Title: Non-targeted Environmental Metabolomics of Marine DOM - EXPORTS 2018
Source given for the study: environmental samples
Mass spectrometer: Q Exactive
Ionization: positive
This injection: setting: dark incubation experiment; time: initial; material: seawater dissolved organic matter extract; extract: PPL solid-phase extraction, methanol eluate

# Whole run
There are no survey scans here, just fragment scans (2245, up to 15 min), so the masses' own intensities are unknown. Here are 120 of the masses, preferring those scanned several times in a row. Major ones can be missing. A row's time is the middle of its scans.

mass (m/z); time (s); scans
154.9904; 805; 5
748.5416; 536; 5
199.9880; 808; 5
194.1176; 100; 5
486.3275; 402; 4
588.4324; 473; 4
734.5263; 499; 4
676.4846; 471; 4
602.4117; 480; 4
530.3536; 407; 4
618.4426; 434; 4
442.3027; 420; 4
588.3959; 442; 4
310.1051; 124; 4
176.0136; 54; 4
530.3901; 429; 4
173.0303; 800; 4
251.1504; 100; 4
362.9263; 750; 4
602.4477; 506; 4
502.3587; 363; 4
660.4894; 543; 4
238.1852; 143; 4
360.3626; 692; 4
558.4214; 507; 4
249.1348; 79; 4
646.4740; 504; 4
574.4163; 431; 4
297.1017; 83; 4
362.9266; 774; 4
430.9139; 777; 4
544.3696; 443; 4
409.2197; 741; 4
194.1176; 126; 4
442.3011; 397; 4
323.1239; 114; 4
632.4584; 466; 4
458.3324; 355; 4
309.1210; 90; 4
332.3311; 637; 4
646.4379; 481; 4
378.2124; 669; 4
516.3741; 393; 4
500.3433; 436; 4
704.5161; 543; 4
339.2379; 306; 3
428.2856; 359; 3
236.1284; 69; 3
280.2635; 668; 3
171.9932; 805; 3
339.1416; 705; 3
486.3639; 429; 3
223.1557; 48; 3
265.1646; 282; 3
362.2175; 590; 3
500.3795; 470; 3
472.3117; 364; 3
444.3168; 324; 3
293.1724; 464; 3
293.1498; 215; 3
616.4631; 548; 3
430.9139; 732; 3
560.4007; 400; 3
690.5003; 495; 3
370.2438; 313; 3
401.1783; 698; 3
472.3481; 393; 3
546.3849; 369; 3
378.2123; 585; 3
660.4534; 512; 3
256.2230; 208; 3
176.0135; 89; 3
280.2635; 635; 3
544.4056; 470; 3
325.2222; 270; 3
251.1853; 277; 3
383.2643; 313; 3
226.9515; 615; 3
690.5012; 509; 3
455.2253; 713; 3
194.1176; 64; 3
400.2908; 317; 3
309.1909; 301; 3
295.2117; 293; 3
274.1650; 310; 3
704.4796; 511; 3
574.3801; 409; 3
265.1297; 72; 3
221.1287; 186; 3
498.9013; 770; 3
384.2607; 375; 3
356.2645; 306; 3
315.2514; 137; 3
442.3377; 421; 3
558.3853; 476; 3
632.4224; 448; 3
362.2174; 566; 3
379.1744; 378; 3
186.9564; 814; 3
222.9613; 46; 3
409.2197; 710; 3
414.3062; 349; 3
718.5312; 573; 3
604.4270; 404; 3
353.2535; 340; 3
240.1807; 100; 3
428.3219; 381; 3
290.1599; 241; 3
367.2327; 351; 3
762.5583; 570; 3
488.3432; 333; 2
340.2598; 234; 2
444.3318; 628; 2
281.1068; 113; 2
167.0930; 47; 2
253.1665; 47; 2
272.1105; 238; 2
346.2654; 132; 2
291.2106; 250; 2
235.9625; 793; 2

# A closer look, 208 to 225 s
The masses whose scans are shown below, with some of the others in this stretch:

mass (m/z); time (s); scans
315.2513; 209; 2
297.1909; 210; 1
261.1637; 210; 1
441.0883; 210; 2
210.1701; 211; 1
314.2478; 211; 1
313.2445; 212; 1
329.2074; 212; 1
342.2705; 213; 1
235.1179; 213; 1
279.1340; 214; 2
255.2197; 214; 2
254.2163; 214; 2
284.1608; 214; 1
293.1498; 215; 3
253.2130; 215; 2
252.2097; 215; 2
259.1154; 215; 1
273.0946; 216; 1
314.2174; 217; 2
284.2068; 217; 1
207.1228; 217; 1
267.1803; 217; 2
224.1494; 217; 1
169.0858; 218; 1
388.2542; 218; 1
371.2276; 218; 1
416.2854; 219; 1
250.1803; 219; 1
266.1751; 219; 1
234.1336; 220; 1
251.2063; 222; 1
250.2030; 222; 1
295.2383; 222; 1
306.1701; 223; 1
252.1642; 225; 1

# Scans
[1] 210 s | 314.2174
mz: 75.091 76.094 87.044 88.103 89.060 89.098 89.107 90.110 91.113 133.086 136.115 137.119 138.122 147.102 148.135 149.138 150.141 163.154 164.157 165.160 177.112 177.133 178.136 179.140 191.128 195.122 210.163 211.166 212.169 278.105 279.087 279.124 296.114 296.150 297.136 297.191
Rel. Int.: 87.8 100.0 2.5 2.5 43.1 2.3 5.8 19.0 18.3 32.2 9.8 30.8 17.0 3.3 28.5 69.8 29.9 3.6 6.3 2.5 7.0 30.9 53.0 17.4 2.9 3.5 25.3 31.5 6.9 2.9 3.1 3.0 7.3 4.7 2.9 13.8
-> Ion formula C13H32NO7+; adduct and structure open. A better scan would help confirm this. Much of the strong signal is not assigned to this ion.

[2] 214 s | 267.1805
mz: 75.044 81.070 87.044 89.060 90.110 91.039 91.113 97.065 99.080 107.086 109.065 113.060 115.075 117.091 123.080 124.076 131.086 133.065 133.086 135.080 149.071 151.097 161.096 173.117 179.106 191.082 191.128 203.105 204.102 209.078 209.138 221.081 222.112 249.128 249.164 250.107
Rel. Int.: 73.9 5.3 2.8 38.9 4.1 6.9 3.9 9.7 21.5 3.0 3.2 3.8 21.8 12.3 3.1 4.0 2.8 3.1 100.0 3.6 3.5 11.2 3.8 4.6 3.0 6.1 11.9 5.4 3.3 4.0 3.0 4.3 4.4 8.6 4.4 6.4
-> Ion C12H27O6+, likely [M+H]+ of C12H26O6; structure open. Confidence 0.96.
Peaks: 191.128 C9H19O4+; 173.117 C9H17O3+; 151.097 C6H15O4+; 133.086 C6H13O3+; 117.091 C6H13O2+; 115.075 C6H11O2+; 99.080 C6H11O+; 97.065 C6H9O+; 91.039 C3H7O3+; 89.060 C4H9O2+; 81.070 C6H9+; 75.044 C3H7O2+

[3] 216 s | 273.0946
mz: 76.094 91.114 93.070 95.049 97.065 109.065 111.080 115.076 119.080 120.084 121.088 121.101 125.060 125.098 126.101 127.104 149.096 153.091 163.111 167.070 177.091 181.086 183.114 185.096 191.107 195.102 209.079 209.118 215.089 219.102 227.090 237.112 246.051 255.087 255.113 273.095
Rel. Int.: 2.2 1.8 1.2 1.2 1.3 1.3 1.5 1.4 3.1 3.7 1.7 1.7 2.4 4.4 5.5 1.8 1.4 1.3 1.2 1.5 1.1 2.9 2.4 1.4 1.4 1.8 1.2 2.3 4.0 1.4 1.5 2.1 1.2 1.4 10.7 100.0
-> Mass differences fit CH2O2 to 227.090, CH2O2 + H2O to 209.079. Fragments with one fitting formula: 149.096 C10H13O+, 121.101 C9H13+, 115.076 C6H11O2+, 111.080 C7H11O+, 109.065 C7H9O+, 97.065 C6H9O+, 95.049 C6H7O+, 93.070 C7H9+. No formula scored well. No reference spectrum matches.

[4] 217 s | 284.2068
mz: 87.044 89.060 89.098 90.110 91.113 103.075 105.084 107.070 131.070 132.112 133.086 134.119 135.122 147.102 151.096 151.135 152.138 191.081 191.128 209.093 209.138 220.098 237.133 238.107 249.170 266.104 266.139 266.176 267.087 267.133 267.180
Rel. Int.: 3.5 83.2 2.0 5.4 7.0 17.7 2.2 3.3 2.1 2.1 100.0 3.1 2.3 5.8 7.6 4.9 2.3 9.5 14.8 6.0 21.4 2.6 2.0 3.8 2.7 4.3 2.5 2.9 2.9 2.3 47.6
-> Elutes with scan 2, and the two masses fit one molecule, C12H26O6, as [M+H]+ there and [M+NH4]+ here. So this ion is probably C12H30NO6+.
Chance of each structure for C12H26O6 [M+NH4]+: CC(CO)OCC(C)OCCOCCOCCO (in silico) 0.05; CC(O)COC(C)COCCOCCOCCO (in silico) 0.05; COCCOCCOCCOCCOC(C)CO 0.03; other 0.87
Peaks: 267.180 C12H27O6+; 209.138 C9H21O5+; 191.128 C9H19O4+; 151.096 C6H15O4+; 147.102 C7H15O3+; 133.086 C6H13O3+; 103.075 C5H11O2+; 89.060 C4H9O2+

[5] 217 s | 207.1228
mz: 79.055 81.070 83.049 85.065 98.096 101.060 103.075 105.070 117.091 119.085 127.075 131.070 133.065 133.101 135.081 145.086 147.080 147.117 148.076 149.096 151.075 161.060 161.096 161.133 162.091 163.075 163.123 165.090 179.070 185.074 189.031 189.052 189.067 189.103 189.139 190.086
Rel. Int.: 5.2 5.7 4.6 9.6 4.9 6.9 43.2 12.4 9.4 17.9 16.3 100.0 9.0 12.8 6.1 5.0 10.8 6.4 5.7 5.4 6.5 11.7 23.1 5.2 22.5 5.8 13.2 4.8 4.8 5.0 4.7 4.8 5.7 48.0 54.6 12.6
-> Fragments with one fitting formula: 163.123 C10H15N2+, 162.091 C10H12NO+, 145.086 C7H13O3+, 131.070 C6H11O3+, 117.091 C6H13O2+, 103.075 C5H11O2+, 101.060 C5H9O2+, 85.065 C5H9O+. No formula scored well. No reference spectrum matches.

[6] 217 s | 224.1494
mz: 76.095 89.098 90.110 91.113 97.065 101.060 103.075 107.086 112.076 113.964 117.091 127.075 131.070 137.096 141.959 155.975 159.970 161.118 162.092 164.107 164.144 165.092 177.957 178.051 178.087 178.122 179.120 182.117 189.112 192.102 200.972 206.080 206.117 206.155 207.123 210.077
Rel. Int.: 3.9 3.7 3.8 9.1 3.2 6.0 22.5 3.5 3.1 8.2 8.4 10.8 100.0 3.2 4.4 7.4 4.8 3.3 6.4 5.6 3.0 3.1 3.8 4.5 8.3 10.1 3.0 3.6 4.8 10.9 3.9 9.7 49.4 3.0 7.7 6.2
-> Ion formula probably C9H22NO5+. Another ion of the same compound would help confirm this. Confidence 0.76.
Peaks: 189.112 C9H17O4+; 131.070 C6H11O3+; 127.075 C7H11O2+; 117.091 C6H13O2+; 103.075 C5H11O2+; 101.060 C5H9O2+

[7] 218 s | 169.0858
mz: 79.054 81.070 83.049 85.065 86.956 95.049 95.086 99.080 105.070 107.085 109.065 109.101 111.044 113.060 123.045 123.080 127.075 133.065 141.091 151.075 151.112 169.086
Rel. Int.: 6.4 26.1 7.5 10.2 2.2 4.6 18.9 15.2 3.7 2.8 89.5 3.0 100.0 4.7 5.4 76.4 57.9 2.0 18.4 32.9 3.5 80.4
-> Ion formula C9H13O3+; adduct and structure open. Confidence 1.00.
Peaks: 169.086 precursor; 151.075 C9H11O2+; 141.091 C8H13O2+; 127.075 C7H11O2+; 123.080 C8H11O+; 123.045 C7H7O2+; 113.060 C6H9O2+; 111.044 C6H7O2+; 109.065 C7H9O+; 99.080 C6H11O+; 95.086 C7H11+; 95.049 C6H7O+; 85.065 C5H9O+; 83.049 C5H7O+; 81.070 C6H9+; 79.054 C6H7+

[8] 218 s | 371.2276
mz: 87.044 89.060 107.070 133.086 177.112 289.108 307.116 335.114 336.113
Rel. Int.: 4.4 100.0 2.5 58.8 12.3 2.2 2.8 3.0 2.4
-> [M+H]+ of C16H34O9: Octaethylene glycol, OCCOCCOCCOCCOCCOCCOCCOCCO. Confidence 0.90.
Chance of each structure for C16H34O9 [M+H]+: Octaethylene glycol, OCCOCCOCCOCCOCCOCCOCCOCCO 0.90; other 0.10
Peaks: 177.112 C8H17O4+ from *CCOCCOCCOCCO; 133.086 C6H13O3+ from *CCOCCOCCO; 89.060 C4H9O2+ from *CCOCCO; 87.044 C4H7O2+

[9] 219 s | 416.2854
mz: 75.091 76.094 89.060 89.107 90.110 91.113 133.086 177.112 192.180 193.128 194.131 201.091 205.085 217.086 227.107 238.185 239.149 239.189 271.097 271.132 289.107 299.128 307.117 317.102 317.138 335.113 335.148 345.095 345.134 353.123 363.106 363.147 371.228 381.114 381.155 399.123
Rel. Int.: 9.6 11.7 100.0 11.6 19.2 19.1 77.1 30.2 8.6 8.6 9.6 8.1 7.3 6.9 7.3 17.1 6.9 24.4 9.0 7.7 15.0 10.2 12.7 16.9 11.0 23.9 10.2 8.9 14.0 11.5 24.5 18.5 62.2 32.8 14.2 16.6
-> Ion formula probably C18H42NO9+. A better scan would help confirm this. Much of the strong signal is not assigned to this ion.

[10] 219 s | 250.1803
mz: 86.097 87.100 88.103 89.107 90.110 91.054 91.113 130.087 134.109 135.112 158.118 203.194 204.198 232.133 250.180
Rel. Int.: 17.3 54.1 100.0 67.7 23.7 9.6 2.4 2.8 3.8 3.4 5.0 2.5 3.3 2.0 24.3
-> Ion formula C15H24NO2+; adduct and structure open. A better scan would help confirm this. Much of the strong signal is not assigned to this ion.

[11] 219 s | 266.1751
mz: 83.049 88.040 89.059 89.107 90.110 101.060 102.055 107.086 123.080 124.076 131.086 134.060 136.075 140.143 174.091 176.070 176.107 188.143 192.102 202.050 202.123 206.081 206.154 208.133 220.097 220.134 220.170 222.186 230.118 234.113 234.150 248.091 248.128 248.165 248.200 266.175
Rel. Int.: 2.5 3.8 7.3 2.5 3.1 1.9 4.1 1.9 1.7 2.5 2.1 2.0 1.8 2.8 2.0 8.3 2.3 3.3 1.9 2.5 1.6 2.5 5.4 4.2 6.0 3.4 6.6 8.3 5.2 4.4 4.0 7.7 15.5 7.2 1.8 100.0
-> Ion C15H24NO3+, likely [M+H]+ of C15H23NO3; structure open. Confidence 0.73.
Peaks: 266.175 precursor; 248.165 C15H22NO2+; 234.150 C14H20NO2+; 222.186 C14H24NO+; 220.170 C14H22NO+; 220.134 C13H18NO2+; 208.133 C12H18NO2+; 206.154 C13H20NO+; 202.123 C13H16NO+; 192.102 C11H14NO2+; 188.143 C13H18N+; 176.107 C11H14NO+; 140.143 C9H18N+; 136.075 C8H10NO+; 134.060 C8H8NO+; 131.086 C10H11+; 124.076 C7H10NO+; 123.080 C8H11O+; 107.086 C8H11+; 102.055 C4H8NO2+; 101.060 C5H9O2+; 88.040 C3H6NO2+; 83.049 C5H7O+

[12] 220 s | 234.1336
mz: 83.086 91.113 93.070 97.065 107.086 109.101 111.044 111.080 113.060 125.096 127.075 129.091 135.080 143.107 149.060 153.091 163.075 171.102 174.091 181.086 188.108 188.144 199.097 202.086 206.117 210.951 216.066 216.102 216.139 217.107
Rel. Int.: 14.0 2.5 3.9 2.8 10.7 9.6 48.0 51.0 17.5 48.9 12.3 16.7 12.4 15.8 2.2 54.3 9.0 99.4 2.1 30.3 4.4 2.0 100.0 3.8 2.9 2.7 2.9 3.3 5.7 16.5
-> Ion formula C10H20NO5+; adduct and structure open. Confidence 1.00.
Peaks: 217.107 C10H17O5+; 199.097 C10H15O4+; 181.086 C10H13O3+; 171.102 C9H15O3+; 163.075 C10H11O2+; 153.091 C9H13O2+; 143.107 C8H15O2+; 135.080 C9H11O+; 129.091 C7H13O2+; 127.075 C7H11O2+; 125.096 C8H13O+; 113.060 C6H9O2+; 111.080 C7H11O+; 111.044 C6H7O2+; 109.101 C8H13+; 107.086 C8H11+; 83.086 C6H11+

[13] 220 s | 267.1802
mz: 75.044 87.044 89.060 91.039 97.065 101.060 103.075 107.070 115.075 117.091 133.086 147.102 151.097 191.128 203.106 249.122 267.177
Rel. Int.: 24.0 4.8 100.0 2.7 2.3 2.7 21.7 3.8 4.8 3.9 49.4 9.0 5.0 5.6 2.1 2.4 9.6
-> Ion formula C12H27O6+; adduct and structure open. Confidence 1.00.
Peaks: 191.128 C9H19O4+; 151.097 C6H15O4+; 147.102 C7H15O3+; 133.086 C6H13O3+; 115.075 C6H11O2+; 103.075 C5H11O2+; 89.060 C4H9O2+; 87.044 C4H7O2+; 75.044 C3H7O2+

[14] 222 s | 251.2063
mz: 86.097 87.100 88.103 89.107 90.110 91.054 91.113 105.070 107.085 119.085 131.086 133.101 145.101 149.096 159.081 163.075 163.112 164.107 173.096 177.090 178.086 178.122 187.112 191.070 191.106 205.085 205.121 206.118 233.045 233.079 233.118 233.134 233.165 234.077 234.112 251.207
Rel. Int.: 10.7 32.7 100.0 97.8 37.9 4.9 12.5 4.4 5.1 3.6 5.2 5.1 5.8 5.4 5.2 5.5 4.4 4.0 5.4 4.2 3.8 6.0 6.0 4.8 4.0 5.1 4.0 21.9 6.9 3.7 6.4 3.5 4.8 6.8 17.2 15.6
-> Fragments with one fitting formula: 86.097 C5H12N+. No formula scored well. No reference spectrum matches.

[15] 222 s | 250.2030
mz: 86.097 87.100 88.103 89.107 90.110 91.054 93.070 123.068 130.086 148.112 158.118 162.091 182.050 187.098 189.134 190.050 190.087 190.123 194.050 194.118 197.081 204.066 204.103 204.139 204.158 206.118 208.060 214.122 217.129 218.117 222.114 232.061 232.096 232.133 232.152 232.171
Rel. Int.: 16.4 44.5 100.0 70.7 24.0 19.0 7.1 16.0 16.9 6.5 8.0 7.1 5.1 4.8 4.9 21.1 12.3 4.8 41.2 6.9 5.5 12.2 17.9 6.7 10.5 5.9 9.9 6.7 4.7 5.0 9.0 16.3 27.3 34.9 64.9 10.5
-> Fragments with one fitting formula: 86.097 C5H12N+. No formula scored well. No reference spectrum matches.

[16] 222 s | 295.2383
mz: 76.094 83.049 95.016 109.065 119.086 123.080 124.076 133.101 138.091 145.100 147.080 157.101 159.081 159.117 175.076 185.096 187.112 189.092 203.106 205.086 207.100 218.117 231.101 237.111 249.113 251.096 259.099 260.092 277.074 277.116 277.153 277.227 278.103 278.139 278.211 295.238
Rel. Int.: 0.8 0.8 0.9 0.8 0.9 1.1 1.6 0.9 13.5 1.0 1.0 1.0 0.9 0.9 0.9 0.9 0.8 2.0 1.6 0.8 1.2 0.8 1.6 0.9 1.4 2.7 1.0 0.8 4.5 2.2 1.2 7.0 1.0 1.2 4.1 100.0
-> Ion formula probably C17H31N2O2+. Confidence 0.75.
Peaks: 295.238 precursor; 278.211 C17H28NO2+; 277.227 C17H29N2O+; 159.117 C12H15+; 159.081 C11H11O+; 157.101 C12H13+; 147.080 C10H11O+; 145.100 C11H13+; 138.091 C8H12NO+; 133.101 C10H13+; 124.076 C7H10NO+; 123.080 C8H11O+; 119.086 C9H11+; 109.065 C7H9O+; 83.049 C5H7O+

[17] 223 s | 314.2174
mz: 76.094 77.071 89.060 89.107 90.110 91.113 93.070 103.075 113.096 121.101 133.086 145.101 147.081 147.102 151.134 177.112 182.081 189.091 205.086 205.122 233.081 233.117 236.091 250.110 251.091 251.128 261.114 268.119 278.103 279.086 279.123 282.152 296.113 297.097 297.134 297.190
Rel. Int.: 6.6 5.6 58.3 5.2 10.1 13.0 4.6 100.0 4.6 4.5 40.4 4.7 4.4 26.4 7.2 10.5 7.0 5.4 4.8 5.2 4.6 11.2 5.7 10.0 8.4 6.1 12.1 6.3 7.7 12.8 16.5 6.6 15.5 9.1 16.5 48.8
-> Ion C13H32NO7+, likely [M+NH4]+ of C13H28O7; structure open. Confidence 0.97.
Chance of each structure for C13H28O7 [M+NH4]+: hexaethylene glycol monomethyl ether, COCCOCCOCCOCCOCCOCCO 0.46; other 0.54
Peaks: 297.190 C13H29O7+; 147.102 C7H15O3+; 147.081 C10H11O+; 145.101 C11H13+; 133.086 C6H13O3+; 121.101 C9H13+; 113.096 C7H13O+; 103.075 C5H11O2+; 93.070 C7H9+; 89.060 C4H9O2+

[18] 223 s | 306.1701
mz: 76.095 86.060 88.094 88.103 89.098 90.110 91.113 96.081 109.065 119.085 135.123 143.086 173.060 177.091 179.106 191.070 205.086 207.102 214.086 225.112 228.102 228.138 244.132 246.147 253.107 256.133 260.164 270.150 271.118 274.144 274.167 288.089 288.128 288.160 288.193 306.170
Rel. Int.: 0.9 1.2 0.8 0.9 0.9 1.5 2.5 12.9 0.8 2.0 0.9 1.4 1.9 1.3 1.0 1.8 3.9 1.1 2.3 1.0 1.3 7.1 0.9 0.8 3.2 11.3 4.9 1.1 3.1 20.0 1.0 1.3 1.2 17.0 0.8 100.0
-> Ion C17H24NO4+, likely [M+H]+ of C17H23NO4; structure open. Confidence 0.88.
Peaks: 306.170 precursor; 288.160 C17H22NO3+; 274.144 C16H20NO3+; 260.164 C16H22NO2+; 256.133 C16H18NO2+; 244.132 C15H18NO2+; 228.138 C15H18NO+; 228.102 C14H14NO2+; 225.112 C12H17O4+; 207.102 C12H15O3+; 205.086 C12H13O3+; 191.070 C11H11O3+; 179.106 C11H15O2+; 177.091 C11H13O2+; 173.060 C11H9O2+; 143.086 C11H11+; 119.085 C9H11+; 109.065 C7H9O+; 96.081 C6H10N+; 86.060 C4H8NO+

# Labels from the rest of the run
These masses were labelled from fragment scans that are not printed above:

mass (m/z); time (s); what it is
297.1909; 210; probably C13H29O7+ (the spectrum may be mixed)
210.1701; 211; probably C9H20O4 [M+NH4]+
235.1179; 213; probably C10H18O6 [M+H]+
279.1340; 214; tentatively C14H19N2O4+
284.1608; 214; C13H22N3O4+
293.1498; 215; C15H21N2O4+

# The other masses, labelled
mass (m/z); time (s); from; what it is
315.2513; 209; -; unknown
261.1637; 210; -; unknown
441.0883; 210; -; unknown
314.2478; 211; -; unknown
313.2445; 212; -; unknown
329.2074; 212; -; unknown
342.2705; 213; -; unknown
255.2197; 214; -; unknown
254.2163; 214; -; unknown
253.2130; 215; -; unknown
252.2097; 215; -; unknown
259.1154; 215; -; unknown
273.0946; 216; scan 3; unknown
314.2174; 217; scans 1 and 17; probably C13H28O7 [M+NH4]+
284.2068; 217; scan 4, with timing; probably [M+NH4]+ of the molecule that gives 267.1803 (C12H26O6)
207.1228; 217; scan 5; unknown
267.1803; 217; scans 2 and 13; probably C12H26O6 [M+H]+
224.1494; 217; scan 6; tentatively C9H22NO5+
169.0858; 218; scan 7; C9H13O3+
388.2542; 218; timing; probably [M+NH4]+ of the molecule that gives 371.2276 (Octaethylene glycol), usually a lab contaminant
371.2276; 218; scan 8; Octaethylene glycol, C16H34O9 [M+H]+, usually a lab contaminant
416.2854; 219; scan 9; tentatively C18H42NO9+ (the spectrum may be mixed), in a PEG-type series, so probably a contaminant
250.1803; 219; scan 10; probably C15H24NO2+ (the spectrum may be mixed)
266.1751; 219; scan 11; probably C15H23NO3 [M+H]+
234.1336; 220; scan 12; C10H20NO5+
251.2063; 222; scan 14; unknown
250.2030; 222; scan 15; unknown
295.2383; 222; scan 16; tentatively C17H31N2O2+
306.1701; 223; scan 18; probably C17H23NO4 [M+H]+
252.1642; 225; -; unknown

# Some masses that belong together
- At 217 s, 2 masses probably come from one molecule, C12H26O6: 267.1803 [M+H]+ and 284.2068 [M+NH4]+.
- At 218 s, 2 masses probably come from one molecule, Octaethylene glycol (C16H34O9), usually a lab contaminant: 371.2276 [M+H]+ and 388.2542 [M+NH4]+.